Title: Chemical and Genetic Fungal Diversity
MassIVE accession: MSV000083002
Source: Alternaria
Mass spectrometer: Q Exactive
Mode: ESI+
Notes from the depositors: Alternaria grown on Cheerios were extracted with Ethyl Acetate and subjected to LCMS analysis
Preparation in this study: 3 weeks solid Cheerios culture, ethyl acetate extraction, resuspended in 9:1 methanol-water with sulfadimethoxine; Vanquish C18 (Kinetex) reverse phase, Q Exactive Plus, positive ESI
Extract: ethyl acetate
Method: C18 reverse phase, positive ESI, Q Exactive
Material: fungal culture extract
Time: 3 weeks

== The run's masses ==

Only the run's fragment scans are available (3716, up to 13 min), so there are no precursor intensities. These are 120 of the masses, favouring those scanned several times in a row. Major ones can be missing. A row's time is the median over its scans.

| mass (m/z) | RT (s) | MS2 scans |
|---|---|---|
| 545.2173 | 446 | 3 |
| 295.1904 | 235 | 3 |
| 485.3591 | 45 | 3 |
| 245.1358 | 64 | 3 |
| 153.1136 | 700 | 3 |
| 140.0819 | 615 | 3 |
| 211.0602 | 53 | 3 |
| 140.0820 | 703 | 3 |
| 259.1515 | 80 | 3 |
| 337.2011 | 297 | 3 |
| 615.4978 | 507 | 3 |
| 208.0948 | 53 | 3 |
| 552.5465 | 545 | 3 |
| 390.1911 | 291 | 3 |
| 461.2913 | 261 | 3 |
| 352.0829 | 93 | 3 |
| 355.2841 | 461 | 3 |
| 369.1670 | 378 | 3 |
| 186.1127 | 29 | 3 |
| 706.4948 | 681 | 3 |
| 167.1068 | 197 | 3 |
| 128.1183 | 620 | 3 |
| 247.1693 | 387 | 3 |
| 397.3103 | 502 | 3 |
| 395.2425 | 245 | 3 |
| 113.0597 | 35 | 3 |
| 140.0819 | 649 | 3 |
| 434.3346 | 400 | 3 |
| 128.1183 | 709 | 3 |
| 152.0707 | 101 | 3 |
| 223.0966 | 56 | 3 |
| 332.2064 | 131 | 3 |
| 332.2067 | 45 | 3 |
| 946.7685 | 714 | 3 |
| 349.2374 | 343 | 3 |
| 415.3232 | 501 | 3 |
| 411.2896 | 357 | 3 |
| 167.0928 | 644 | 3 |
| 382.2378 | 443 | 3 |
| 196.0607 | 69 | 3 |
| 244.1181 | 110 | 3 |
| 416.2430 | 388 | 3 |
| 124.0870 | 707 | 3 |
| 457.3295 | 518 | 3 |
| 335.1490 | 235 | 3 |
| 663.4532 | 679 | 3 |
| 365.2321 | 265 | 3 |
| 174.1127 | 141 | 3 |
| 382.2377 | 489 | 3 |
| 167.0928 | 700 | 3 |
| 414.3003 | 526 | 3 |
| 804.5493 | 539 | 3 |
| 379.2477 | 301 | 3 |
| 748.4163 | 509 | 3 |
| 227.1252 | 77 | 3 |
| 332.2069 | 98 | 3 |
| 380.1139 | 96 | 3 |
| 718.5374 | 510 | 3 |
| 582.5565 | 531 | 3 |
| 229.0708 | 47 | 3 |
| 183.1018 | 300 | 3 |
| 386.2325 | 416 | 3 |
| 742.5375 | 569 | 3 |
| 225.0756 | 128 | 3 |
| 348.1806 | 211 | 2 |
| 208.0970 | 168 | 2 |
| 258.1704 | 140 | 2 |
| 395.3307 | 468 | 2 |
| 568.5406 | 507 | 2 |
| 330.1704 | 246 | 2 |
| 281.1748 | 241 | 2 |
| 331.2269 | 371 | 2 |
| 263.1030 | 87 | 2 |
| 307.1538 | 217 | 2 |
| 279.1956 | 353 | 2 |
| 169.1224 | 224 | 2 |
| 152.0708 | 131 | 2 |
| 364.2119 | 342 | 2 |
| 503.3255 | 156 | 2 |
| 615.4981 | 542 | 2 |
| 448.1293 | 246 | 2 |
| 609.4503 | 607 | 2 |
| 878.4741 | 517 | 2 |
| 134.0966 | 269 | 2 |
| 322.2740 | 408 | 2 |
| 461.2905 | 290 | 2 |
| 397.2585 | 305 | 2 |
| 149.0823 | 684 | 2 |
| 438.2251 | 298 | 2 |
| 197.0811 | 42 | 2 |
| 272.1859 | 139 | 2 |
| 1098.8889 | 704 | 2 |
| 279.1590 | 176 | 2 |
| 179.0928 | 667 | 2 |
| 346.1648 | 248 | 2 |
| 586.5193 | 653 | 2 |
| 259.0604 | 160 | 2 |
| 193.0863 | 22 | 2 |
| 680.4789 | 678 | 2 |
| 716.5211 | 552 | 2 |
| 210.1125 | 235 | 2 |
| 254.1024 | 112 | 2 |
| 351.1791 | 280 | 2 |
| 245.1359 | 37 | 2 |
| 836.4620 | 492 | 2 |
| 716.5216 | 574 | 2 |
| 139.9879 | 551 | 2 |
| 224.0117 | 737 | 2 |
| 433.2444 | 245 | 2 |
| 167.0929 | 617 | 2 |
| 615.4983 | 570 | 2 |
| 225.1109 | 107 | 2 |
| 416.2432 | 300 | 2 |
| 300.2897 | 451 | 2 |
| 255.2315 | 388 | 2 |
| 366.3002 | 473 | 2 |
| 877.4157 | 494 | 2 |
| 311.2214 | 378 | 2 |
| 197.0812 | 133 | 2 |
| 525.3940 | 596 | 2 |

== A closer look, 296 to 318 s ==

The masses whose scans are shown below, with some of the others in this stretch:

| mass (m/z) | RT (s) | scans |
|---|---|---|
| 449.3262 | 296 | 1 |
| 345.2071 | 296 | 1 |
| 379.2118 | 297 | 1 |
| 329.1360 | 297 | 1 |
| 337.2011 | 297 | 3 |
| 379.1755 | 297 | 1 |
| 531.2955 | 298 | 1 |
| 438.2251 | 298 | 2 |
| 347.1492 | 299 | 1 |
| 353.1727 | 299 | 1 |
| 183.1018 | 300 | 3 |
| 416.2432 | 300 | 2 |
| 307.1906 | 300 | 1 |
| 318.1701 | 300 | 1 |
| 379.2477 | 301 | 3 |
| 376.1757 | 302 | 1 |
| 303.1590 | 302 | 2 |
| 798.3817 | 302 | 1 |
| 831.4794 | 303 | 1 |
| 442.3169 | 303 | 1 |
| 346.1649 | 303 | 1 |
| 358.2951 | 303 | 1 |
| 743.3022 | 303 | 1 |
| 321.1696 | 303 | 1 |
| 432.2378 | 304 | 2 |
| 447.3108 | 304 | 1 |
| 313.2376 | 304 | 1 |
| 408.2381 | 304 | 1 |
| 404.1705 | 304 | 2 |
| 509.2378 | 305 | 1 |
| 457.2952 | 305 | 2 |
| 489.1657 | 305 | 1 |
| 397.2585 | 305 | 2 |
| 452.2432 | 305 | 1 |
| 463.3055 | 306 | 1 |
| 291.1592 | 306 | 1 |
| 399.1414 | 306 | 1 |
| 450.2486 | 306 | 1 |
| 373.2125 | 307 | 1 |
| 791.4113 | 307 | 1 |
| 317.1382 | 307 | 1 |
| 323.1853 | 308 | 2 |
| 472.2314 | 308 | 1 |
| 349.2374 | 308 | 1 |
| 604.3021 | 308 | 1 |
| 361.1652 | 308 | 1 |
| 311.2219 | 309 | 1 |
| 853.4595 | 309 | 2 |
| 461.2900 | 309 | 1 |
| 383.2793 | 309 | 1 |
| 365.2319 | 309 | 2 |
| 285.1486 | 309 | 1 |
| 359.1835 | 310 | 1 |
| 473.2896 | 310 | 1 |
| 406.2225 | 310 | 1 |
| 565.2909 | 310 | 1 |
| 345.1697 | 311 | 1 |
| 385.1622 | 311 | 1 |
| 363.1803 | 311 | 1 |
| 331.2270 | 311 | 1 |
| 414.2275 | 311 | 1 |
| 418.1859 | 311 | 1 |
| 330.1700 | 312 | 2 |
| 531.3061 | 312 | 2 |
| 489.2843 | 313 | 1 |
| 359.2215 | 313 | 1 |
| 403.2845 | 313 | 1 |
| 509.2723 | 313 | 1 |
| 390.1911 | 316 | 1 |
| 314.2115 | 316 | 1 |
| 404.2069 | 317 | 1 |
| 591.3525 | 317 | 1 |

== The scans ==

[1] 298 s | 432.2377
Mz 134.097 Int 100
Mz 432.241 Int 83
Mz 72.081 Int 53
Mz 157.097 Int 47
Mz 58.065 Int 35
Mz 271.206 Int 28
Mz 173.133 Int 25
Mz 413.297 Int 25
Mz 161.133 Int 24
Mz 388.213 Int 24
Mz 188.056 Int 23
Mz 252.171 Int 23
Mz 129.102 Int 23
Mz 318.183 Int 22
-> Ion formula probably C24H34NO6+. A better scan would help confirm this.
Fragment ions:
432.241 precursor
388.213 C22H30NO5+ loss of C2H4O
318.183 C19H26O4+•
271.206 C19H27O+
188.056 C7H10NO5+
173.133 C13H17+
161.133 C12H17+
134.097 C9H12N+
72.081 C4H10N+
58.065 C3H8N+

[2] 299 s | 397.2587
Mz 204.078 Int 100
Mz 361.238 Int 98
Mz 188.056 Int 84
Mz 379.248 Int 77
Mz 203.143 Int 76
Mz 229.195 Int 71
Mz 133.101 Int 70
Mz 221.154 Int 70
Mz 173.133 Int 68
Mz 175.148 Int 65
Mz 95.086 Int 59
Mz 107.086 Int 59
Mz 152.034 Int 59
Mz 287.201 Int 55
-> Ion formula probably C22H37O6+.
Fragment ions:
379.248 C22H35O5+ loss of H2O
361.238 C22H33O4+ loss of 2 H2O
287.201 C19H27O2+
229.195 C17H25+
221.154 C14H21O2+
204.078 C12H12O3+•
203.143 C14H19O+
175.148 C13H19+
173.133 C13H17+
107.086 C8H11+
95.086 C7H11+

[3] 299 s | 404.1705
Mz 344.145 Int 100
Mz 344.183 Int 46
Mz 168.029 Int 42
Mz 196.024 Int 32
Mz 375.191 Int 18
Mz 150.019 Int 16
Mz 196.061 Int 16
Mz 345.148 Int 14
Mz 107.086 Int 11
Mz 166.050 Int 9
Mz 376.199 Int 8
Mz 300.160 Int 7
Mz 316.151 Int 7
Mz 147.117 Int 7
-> Likely formula C21H25NO7 ([M+H]+, ion C21H26NO7+).

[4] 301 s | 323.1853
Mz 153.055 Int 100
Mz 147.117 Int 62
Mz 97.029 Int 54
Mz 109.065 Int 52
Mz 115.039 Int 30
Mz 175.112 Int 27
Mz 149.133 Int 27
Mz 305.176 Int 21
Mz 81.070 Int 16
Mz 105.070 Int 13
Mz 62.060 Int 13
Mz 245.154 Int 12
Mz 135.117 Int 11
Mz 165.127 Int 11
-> Composition C18H27O5+; not identified further. A better scan would help confirm this.
Fragment ions:
305.176 C18H25O4+ loss of H2O
245.154 C16H21O2+ loss of C2H6O3
175.112 C12H15O+
165.127 C11H17O+
153.055 C8H9O3+
149.133 C11H17+
135.117 C10H15+
115.039 C5H7O3+
109.065 C7H9O+
105.070 C8H9+
97.029 C5H5O2+
81.070 C6H9+

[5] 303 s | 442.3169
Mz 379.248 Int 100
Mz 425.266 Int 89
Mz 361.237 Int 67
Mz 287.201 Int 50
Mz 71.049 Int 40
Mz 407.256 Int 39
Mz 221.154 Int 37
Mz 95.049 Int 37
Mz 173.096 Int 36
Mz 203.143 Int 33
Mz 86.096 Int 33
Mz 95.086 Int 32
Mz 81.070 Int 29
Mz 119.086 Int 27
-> Composition C24H44NO6+; not identified further. A better scan would help confirm this.
Fragment ions:
379.248 C22H35O5+
361.237 C22H33O4+
221.154 C14H21O2+
203.143 C14H19O+
173.096 C12H13O+
119.086 C9H11+
95.086 C7H11+
95.049 C6H7O+
86.096 C5H12N+
81.070 C6H9+
71.049 C4H7O+

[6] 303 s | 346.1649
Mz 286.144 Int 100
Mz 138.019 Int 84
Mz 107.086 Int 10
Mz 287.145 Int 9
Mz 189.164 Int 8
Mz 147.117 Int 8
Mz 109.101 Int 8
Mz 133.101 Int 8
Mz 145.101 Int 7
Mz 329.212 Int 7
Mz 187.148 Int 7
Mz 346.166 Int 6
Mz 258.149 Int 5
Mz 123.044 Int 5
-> Likely formula C19H23NO5 ([M+H]+, ion C19H24NO5+).
Fragment ions:
346.166 precursor
286.144 C17H20NO3+ loss of C2H4O2
258.149 C16H20NO2+ loss of C3H4O3
189.164 C14H21+
187.148 C14H19+
145.101 C11H13+
138.019 C6H4NO3+
123.044 C7H7O2+
109.101 C8H13+
107.086 C8H11+

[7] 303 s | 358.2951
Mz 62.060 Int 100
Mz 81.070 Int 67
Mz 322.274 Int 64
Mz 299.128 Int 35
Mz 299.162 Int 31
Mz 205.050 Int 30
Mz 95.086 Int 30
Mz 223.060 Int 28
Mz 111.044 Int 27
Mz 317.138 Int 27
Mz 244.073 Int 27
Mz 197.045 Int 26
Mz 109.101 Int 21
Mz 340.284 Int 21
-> Composition C20H40NO4+; not identified further. A better scan would help confirm this.
Fragment ions:
340.284 C20H38NO3+ loss of H2O
322.274 C20H36NO2+ loss of 2 H2O
111.044 C6H7O2+
109.101 C8H13+
95.086 C7H11+
81.070 C6H9+
62.060 C2H8NO+

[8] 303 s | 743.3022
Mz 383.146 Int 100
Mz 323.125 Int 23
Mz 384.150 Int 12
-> Ion formula probably C40H48NaO12+.
Fragment ions:
383.146 C20H24NaO6+
323.125 C18H20NaO4+

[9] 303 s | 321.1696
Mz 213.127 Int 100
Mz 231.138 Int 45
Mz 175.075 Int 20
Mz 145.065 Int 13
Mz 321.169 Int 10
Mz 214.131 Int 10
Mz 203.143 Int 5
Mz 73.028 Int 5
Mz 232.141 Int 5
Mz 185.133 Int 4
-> Likely formula C18H24O5 ([M+H]+, ion C18H25O5+).
Fragment ions:
321.169 precursor
231.138 C15H19O2+ loss of C3H6O3
213.127 C15H17O+
203.143 C14H19O+
185.133 C14H17+
175.075 C11H11O2+
145.065 C10H9O+
73.028 C3H5O2+

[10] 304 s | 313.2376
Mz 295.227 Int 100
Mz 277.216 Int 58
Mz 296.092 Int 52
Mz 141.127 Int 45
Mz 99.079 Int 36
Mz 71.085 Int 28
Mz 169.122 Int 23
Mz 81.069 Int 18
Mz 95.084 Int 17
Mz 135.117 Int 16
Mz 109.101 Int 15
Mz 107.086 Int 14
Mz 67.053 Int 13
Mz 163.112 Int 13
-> Likely formula C18H32O4 ([M+H]+, ion C18H33O4+).
Fragment ions:
295.227 C18H31O3+ loss of H2O
277.216 C18H29O2+ loss of 2 H2O
169.122 C10H17O2+
163.112 C11H15O+
141.127 C9H17O+
135.117 C10H15+
109.101 C8H13+
107.086 C8H11+
71.085 C5H11+
67.053 C5H7+

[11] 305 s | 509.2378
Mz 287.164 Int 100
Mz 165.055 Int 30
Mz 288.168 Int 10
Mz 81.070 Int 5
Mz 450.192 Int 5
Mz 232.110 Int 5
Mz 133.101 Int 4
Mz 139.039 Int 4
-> Ion formula probably C26H37O10+.
Fragment ions:
287.164 C18H23O3+
165.055 C9H9O3+
139.039 C7H7O3+
81.070 C6H9+

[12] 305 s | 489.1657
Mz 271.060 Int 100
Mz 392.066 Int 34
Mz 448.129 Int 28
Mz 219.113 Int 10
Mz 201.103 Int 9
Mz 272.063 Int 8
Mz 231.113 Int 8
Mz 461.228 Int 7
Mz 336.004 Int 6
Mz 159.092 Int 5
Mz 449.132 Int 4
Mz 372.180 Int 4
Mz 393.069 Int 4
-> Ion formula probably C27H25N2O7+.
Fragment ions:
271.060 C15H11O5+
231.113 C13H15N2O2+
219.113 C12H15N2O2+
201.103 C12H13N2O+
159.092 C10H11N2+

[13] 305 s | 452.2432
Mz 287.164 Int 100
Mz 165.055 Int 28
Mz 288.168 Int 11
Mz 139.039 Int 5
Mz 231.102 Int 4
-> Candidate ion formulas, none certain: C27H34NO5+ 0.85. If C27H34NO5+: assigned ions: 287.164 C18H23O3+, 231.102 C14H15O3+, 165.055 C9H9O3+, 139.039 C7H7O3+.

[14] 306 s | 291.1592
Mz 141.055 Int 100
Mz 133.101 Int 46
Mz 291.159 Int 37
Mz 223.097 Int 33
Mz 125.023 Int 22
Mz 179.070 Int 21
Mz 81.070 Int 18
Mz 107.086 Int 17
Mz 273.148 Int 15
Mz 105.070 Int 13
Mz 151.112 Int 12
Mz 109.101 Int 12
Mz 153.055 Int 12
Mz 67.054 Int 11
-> Composition C17H23O4+; not identified further. May be an in-source fragment.
Fragment ions:
291.159 precursor
273.148 C17H21O3+ loss of H2O
223.097 C12H15O4+ loss of C5H8
179.070 C10H11O3+
153.055 C8H9O3+
151.112 C10H15O+
141.055 C7H9O3+
125.023 C6H5O3+
109.101 C8H13+
107.086 C8H11+
105.070 C8H9+
81.070 C6H9+
67.054 C5H7+

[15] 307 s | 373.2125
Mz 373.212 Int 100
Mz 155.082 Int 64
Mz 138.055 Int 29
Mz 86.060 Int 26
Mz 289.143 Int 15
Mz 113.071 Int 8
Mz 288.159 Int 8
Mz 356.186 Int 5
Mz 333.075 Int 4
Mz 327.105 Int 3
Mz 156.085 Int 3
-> Ion formula probably C21H29N2O4+.
Fragment ions:
373.212 precursor
356.186 C21H26NO4+ loss of NH3
289.143 C17H21O4+ loss of C4H8N2
288.159 C17H22NO3+ loss of C4H7NO
155.082 C7H11N2O2+
138.055 C7H8NO2+
113.071 C5H9N2O+
86.060 C4H8NO+

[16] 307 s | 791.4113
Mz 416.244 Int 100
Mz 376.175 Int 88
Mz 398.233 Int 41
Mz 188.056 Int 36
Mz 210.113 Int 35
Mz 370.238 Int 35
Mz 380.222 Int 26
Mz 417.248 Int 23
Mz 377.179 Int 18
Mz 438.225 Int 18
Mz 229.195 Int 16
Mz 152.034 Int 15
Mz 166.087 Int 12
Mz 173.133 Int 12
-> By mass alone: 173.133 C13H17+, 166.087 C9H12NO2+.

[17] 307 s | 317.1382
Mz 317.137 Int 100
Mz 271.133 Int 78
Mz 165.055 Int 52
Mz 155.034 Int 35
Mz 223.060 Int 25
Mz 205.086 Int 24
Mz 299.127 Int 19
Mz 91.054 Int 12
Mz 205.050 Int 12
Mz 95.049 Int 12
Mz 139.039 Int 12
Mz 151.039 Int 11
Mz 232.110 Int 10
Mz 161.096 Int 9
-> Composition C18H21O5+; not identified further.
Fragment ions:
317.137 precursor
271.133 C17H19O3+ loss of CH2O2
232.110 C14H16O3+•
223.060 C11H11O5+ loss of C7H10
205.086 C12H13O3+
205.050 C11H9O4+
165.055 C9H9O3+
161.096 C11H13O+
155.034 C7H7O4+
151.039 C8H7O3+
139.039 C7H7O3+
95.049 C6H7O+
91.054 C7H7+

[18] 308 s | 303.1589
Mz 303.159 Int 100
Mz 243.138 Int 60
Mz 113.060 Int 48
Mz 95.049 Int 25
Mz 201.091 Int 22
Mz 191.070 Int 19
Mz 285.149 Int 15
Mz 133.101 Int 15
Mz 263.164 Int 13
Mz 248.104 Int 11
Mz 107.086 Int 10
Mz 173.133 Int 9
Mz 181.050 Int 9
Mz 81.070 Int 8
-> Composition C18H23O4+; not identified further.
Fragment ions:
303.159 precursor
285.149 C18H21O3+ loss of H2O
248.104 C14H16O4+•
243.138 C16H19O2+ loss of C2H4O2
201.091 C13H13O2+
191.070 C11H11O3+
181.050 C9H9O4+
173.133 C13H17+
113.060 C6H9O2+
107.086 C8H11+
95.049 C6H7O+
81.070 C6H9+

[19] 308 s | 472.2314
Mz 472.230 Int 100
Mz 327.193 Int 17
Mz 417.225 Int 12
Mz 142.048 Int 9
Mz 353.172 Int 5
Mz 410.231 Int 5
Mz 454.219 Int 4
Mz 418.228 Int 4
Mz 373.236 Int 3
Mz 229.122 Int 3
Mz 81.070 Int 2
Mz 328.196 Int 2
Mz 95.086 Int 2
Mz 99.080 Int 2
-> Likely formula C24H35NO7 ([M+Na]+, ion C24H35NNaO7+).
Fragment ions:
472.230 precursor
417.225 C22H34NaO6+ loss of C2HNO
410.231 C23H33NNaO4+ loss of CH2O3
373.236 C21H34NaO4+ loss of C3HNO3
353.172 C20H26NaO4+
327.193 C19H28NaO3+
229.122 C15H17O2+
142.048 C4H9NNaO3+
99.080 C6H11O+
95.086 C7H11+
81.070 C6H9+

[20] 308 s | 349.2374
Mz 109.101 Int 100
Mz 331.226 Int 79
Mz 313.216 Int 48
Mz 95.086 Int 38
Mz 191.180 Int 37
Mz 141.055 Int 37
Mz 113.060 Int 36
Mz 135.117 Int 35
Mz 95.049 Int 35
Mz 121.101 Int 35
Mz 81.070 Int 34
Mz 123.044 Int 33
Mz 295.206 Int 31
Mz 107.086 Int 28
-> Composition C21H33O4+; not identified further. Likely class: Prenol lipids.
Fragment ions:
331.226 C21H31O3+ loss of H2O
313.216 C21H29O2+ loss of 2 H2O
295.206 C21H27O+ loss of 3 H2O
191.180 C14H23+
141.055 C7H9O3+
135.117 C10H15+
123.044 C7H7O2+
113.060 C6H9O2+
109.101 C8H13+
107.086 C8H11+
95.086 C7H11+
95.049 C6H7O+
81.070 C6H9+

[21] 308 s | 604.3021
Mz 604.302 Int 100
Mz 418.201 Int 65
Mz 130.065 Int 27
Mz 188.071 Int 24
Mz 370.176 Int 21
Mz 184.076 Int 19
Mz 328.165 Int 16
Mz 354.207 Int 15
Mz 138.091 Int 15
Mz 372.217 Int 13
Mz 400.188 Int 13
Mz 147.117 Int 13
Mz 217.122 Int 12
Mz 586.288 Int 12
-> Candidate ion formulas, none certain: C34H42N3O7+ 0.48. By mass alone: 138.091 C8H12NO+, 130.065 C9H8N+. Possible markers: 130.065 (indole methylene).

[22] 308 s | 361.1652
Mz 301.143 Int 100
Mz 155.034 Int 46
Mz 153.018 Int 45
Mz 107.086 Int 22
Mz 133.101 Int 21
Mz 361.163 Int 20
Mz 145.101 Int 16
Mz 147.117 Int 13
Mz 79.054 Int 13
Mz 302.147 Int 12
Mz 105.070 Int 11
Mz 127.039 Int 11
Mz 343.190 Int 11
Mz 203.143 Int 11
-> Likely formula C20H24O6 ([M+H]+, ion C20H25O6+).
Fragment ions:
361.163 precursor
301.143 C18H21O4+ loss of C2H4O2
203.143 C14H19O+
155.034 C7H7O4+
153.018 C7H5O4+
145.101 C11H13+
127.039 C6H7O3+
107.086 C8H11+
105.070 C8H9+
79.054 C6H7+

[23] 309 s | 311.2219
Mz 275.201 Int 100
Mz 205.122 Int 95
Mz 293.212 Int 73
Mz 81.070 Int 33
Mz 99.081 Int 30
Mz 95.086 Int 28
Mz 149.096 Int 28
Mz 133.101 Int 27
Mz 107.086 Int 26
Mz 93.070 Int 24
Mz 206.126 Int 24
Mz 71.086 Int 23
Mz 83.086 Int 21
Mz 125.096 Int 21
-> Composition C18H31O4+; not identified further.
Fragment ions:
293.212 C18H29O3+ loss of H2O
275.201 C18H27O2+ loss of 2 H2O
149.096 C10H13O+
125.096 C8H13O+
107.086 C8H11+
99.081 C6H11O+
95.086 C7H11+
93.070 C7H9+
83.086 C6H11+
81.070 C6H9+
71.086 C5H11+

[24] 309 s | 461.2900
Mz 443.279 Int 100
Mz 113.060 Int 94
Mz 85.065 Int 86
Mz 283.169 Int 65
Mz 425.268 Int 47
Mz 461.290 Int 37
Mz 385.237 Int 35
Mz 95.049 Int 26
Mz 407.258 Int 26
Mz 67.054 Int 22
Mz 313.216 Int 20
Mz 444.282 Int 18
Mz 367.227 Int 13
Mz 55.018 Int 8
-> Composition C27H41O6+; not identified further.
Fragment ions:
461.290 precursor
443.279 C27H39O5+ loss of H2O
425.268 C27H37O4+ loss of 2 H2O
407.258 C27H35O3+ loss of 3 H2O
385.237 C24H33O4+ loss of C3H8O2
367.227 C24H31O3+
313.216 C21H29O2+
283.169 C19H23O2+
113.060 C6H9O2+
95.049 C6H7O+
85.065 C5H9O+
67.054 C5H7+
55.018 C3H3O+

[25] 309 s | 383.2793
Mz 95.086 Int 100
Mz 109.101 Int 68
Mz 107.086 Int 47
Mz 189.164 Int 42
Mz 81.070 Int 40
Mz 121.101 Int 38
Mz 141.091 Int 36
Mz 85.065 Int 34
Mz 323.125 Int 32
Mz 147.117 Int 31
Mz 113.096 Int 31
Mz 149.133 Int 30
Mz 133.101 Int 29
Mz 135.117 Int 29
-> Likely formula C22H38O5 ([M+H]+, ion C22H39O5+).
Fragment ions:
189.164 C14H21+
149.133 C11H17+
141.091 C8H13O2+
135.117 C10H15+
113.096 C7H13O+
109.101 C8H13+
107.086 C8H11+
95.086 C7H11+
85.065 C5H9O+
81.070 C6H9+

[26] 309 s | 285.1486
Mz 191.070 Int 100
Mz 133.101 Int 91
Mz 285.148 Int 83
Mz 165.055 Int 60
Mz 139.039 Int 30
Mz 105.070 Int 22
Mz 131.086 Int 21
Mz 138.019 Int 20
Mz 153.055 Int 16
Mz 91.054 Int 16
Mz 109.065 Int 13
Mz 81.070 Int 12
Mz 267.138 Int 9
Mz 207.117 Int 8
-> Composition C18H21O3+; not identified further.
Fragment ions:
285.148 precursor
267.138 C18H19O2+ loss of H2O
207.117 C16H15+ loss of C2H6O3
191.070 C11H11O3+ loss of C7H10
165.055 C9H9O3+
153.055 C8H9O3+
139.039 C7H7O3+
131.086 C10H11+
109.065 C7H9O+
105.070 C8H9+
91.054 C7H7+
81.070 C6H9+

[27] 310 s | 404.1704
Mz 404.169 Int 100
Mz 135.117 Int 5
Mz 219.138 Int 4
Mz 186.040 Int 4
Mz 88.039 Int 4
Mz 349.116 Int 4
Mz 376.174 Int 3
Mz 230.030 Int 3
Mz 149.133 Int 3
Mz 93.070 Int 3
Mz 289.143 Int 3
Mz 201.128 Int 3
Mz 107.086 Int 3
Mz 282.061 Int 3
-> Composition C21H26NO7+; not identified further.
Fragment ions:
404.169 precursor
376.174 C20H26NO6+ loss of CO
349.116 C17H19NO7+•
289.143 C17H21O4+
282.061 C12H12NO7+
230.030 C8H8NO7+
219.138 C14H19O2+
201.128 C14H17O+
186.040 C7H8NO5+
149.133 C11H17+
135.117 C10H15+
107.086 C8H11+
93.070 C7H9+
88.039 C3H6NO2+

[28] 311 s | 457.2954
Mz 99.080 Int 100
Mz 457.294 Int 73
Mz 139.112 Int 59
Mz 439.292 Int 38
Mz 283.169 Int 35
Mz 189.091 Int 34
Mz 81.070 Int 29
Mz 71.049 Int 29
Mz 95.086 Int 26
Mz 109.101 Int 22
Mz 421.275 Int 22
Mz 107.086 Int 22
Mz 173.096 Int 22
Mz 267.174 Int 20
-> Composition C28H41O5+; not identified further.
Fragment ions:
457.294 precursor
421.275 C28H37O3+ loss of 2 H2O
283.169 C19H23O2+
267.174 C19H23O+
189.091 C12H13O2+
173.096 C12H13O+
139.112 C9H15O+
109.101 C8H13+
107.086 C8H11+
99.080 C6H11O+
95.086 C7H11+
81.070 C6H9+
71.049 C4H7O+

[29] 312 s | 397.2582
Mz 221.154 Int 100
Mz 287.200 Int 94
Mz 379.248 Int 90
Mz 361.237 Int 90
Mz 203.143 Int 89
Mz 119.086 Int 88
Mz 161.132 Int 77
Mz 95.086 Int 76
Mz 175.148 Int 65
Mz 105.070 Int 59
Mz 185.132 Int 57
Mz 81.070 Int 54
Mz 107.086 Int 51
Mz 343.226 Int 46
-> Composition C22H37O6+; not identified further.
Fragment ions:
379.248 C22H35O5+ loss of H2O
361.237 C22H33O4+ loss of 2 H2O
343.226 C22H31O3+ loss of 3 H2O
287.200 C19H27O2+
221.154 C14H21O2+
203.143 C14H19O+
185.132 C14H17+
175.148 C13H19+
161.132 C12H17+
119.086 C9H11+
107.086 C8H11+
105.070 C8H9+
95.086 C7H11+
81.070 C6H9+

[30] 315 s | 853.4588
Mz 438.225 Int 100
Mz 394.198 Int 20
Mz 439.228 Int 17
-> Ion formula probably C48H66N2NaO10+. Another ion of the same compound would help confirm this.
Fragment ions:
438.225 C24H33NNaO5+
394.198 C22H29NNaO4+

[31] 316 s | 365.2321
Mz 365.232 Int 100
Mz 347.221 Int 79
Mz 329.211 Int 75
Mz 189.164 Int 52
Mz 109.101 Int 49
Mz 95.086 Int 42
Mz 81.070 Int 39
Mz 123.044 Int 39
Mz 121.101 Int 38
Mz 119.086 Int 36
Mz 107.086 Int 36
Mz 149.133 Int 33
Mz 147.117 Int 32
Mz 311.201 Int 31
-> Composition C21H33O5+; not identified further. Likely class: Prenol lipids.
Fragment ions:
365.232 precursor
347.221 C21H31O4+ loss of H2O
329.211 C21H29O3+ loss of 2 H2O
311.201 C21H27O2+ loss of 3 H2O
189.164 C14H21+
149.133 C11H17+
123.044 C7H7O2+
119.086 C9H11+
109.101 C8H13+
107.086 C8H11+
95.086 C7H11+
81.070 C6H9+

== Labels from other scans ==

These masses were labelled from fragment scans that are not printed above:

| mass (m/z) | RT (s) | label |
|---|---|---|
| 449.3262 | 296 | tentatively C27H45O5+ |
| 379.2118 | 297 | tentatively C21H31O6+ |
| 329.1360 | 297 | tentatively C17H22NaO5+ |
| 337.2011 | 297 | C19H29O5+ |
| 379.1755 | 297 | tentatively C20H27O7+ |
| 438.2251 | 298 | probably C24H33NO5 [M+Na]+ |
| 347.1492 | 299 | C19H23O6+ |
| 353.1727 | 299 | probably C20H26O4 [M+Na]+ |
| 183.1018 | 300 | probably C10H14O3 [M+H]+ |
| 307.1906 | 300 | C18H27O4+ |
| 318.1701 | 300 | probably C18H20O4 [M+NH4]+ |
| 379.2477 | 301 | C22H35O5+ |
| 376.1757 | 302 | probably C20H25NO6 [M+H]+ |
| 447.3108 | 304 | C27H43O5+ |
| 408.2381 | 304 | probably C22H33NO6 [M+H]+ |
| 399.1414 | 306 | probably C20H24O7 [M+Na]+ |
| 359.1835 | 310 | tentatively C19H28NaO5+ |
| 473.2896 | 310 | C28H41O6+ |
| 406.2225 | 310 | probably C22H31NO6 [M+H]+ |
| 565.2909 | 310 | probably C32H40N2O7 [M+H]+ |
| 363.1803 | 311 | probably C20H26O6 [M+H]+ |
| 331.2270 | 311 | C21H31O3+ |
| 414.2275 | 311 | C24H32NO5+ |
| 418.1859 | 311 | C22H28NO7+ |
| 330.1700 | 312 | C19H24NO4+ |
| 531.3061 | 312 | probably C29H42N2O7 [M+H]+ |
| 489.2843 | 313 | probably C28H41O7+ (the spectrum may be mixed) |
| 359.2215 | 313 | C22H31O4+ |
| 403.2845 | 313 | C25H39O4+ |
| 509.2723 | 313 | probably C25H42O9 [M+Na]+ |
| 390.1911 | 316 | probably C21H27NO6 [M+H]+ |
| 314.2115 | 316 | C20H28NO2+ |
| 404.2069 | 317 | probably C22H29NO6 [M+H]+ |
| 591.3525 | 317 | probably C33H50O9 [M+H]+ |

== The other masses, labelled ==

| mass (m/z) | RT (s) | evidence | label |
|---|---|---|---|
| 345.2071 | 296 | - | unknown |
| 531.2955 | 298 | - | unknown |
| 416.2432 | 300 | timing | probably [M+H]+ of the molecule that gives 438.2251 (C24H33NO5) |
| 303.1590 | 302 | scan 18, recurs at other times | C18H23O4+ (perhaps background, or a peak's tail) |
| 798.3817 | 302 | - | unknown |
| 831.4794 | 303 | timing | probably [2M+H]+ of the molecule that gives 438.2251 (C24H33NO5) |
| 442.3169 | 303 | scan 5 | probably C24H44NO6+ |
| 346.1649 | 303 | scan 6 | probably C19H23NO5 [M+H]+ |
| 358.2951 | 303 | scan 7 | probably C20H40NO4+ |
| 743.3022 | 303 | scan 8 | tentatively C40H48NaO12+ |
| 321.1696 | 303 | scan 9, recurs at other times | probably C18H24O5 [M+H]+ (perhaps background, or a peak's tail) |
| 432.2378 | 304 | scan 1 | tentatively C24H34NO6+ |
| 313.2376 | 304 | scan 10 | probably C18H32O4 [M+H]+ |
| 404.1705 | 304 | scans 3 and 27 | probably C21H25NO7 [M+H]+ |
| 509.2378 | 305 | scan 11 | tentatively C26H37O10+ |
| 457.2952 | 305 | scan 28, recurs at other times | C28H41O5+ (perhaps background, or a peak's tail) |
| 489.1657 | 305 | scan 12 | tentatively C27H25N2O7+ |
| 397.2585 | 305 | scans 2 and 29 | tentatively C22H37O6+ |
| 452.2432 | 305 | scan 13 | unknown |
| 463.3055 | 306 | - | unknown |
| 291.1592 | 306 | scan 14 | C17H23O4+ |
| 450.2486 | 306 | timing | probably [M+H]+ of the molecule that gives 472.2314 (C24H35NO7) |
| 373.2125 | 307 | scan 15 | tentatively C21H29N2O4+ |
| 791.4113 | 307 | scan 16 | unknown |
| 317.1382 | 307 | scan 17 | C18H21O5+ |
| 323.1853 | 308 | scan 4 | probably C18H27O5+ |
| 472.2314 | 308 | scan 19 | probably C24H35NO7 [M+Na]+ |
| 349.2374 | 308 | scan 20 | C21H33O4+ |
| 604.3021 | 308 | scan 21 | unknown |
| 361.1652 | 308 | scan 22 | probably C20H24O6 [M+H]+ |
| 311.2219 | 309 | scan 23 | C18H31O4+ |
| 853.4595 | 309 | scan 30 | tentatively C48H66N2NaO10+ |
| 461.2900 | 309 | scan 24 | C27H41O6+ |
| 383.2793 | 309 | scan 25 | probably C22H38O5 [M+H]+ |
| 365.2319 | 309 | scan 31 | C21H33O5+ |
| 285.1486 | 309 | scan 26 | C18H21O3+ |
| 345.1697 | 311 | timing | probably [M+H-H2O]+ of the molecule that gives 363.1803 (C20H26O6) |
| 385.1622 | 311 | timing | probably [M+Na]+ of the molecule that gives 363.1803 (C20H26O6) |

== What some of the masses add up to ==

- At 298 s, 3 masses probably come from one molecule, C24H33NO5: 438.2251 [M+Na]+, 416.2432 [M+H]+ and 831.4794 [2M+H]+.
- At 308 s, 2 masses probably come from one molecule, C24H35NO7: 472.2314 [M+Na]+ and 450.2486 [M+H]+.
- At 311 s, 3 masses probably come from one molecule, C20H26O6: 363.1803 [M+H]+, 385.1622 [M+Na]+ and 345.1697 [M+H-H2O]+.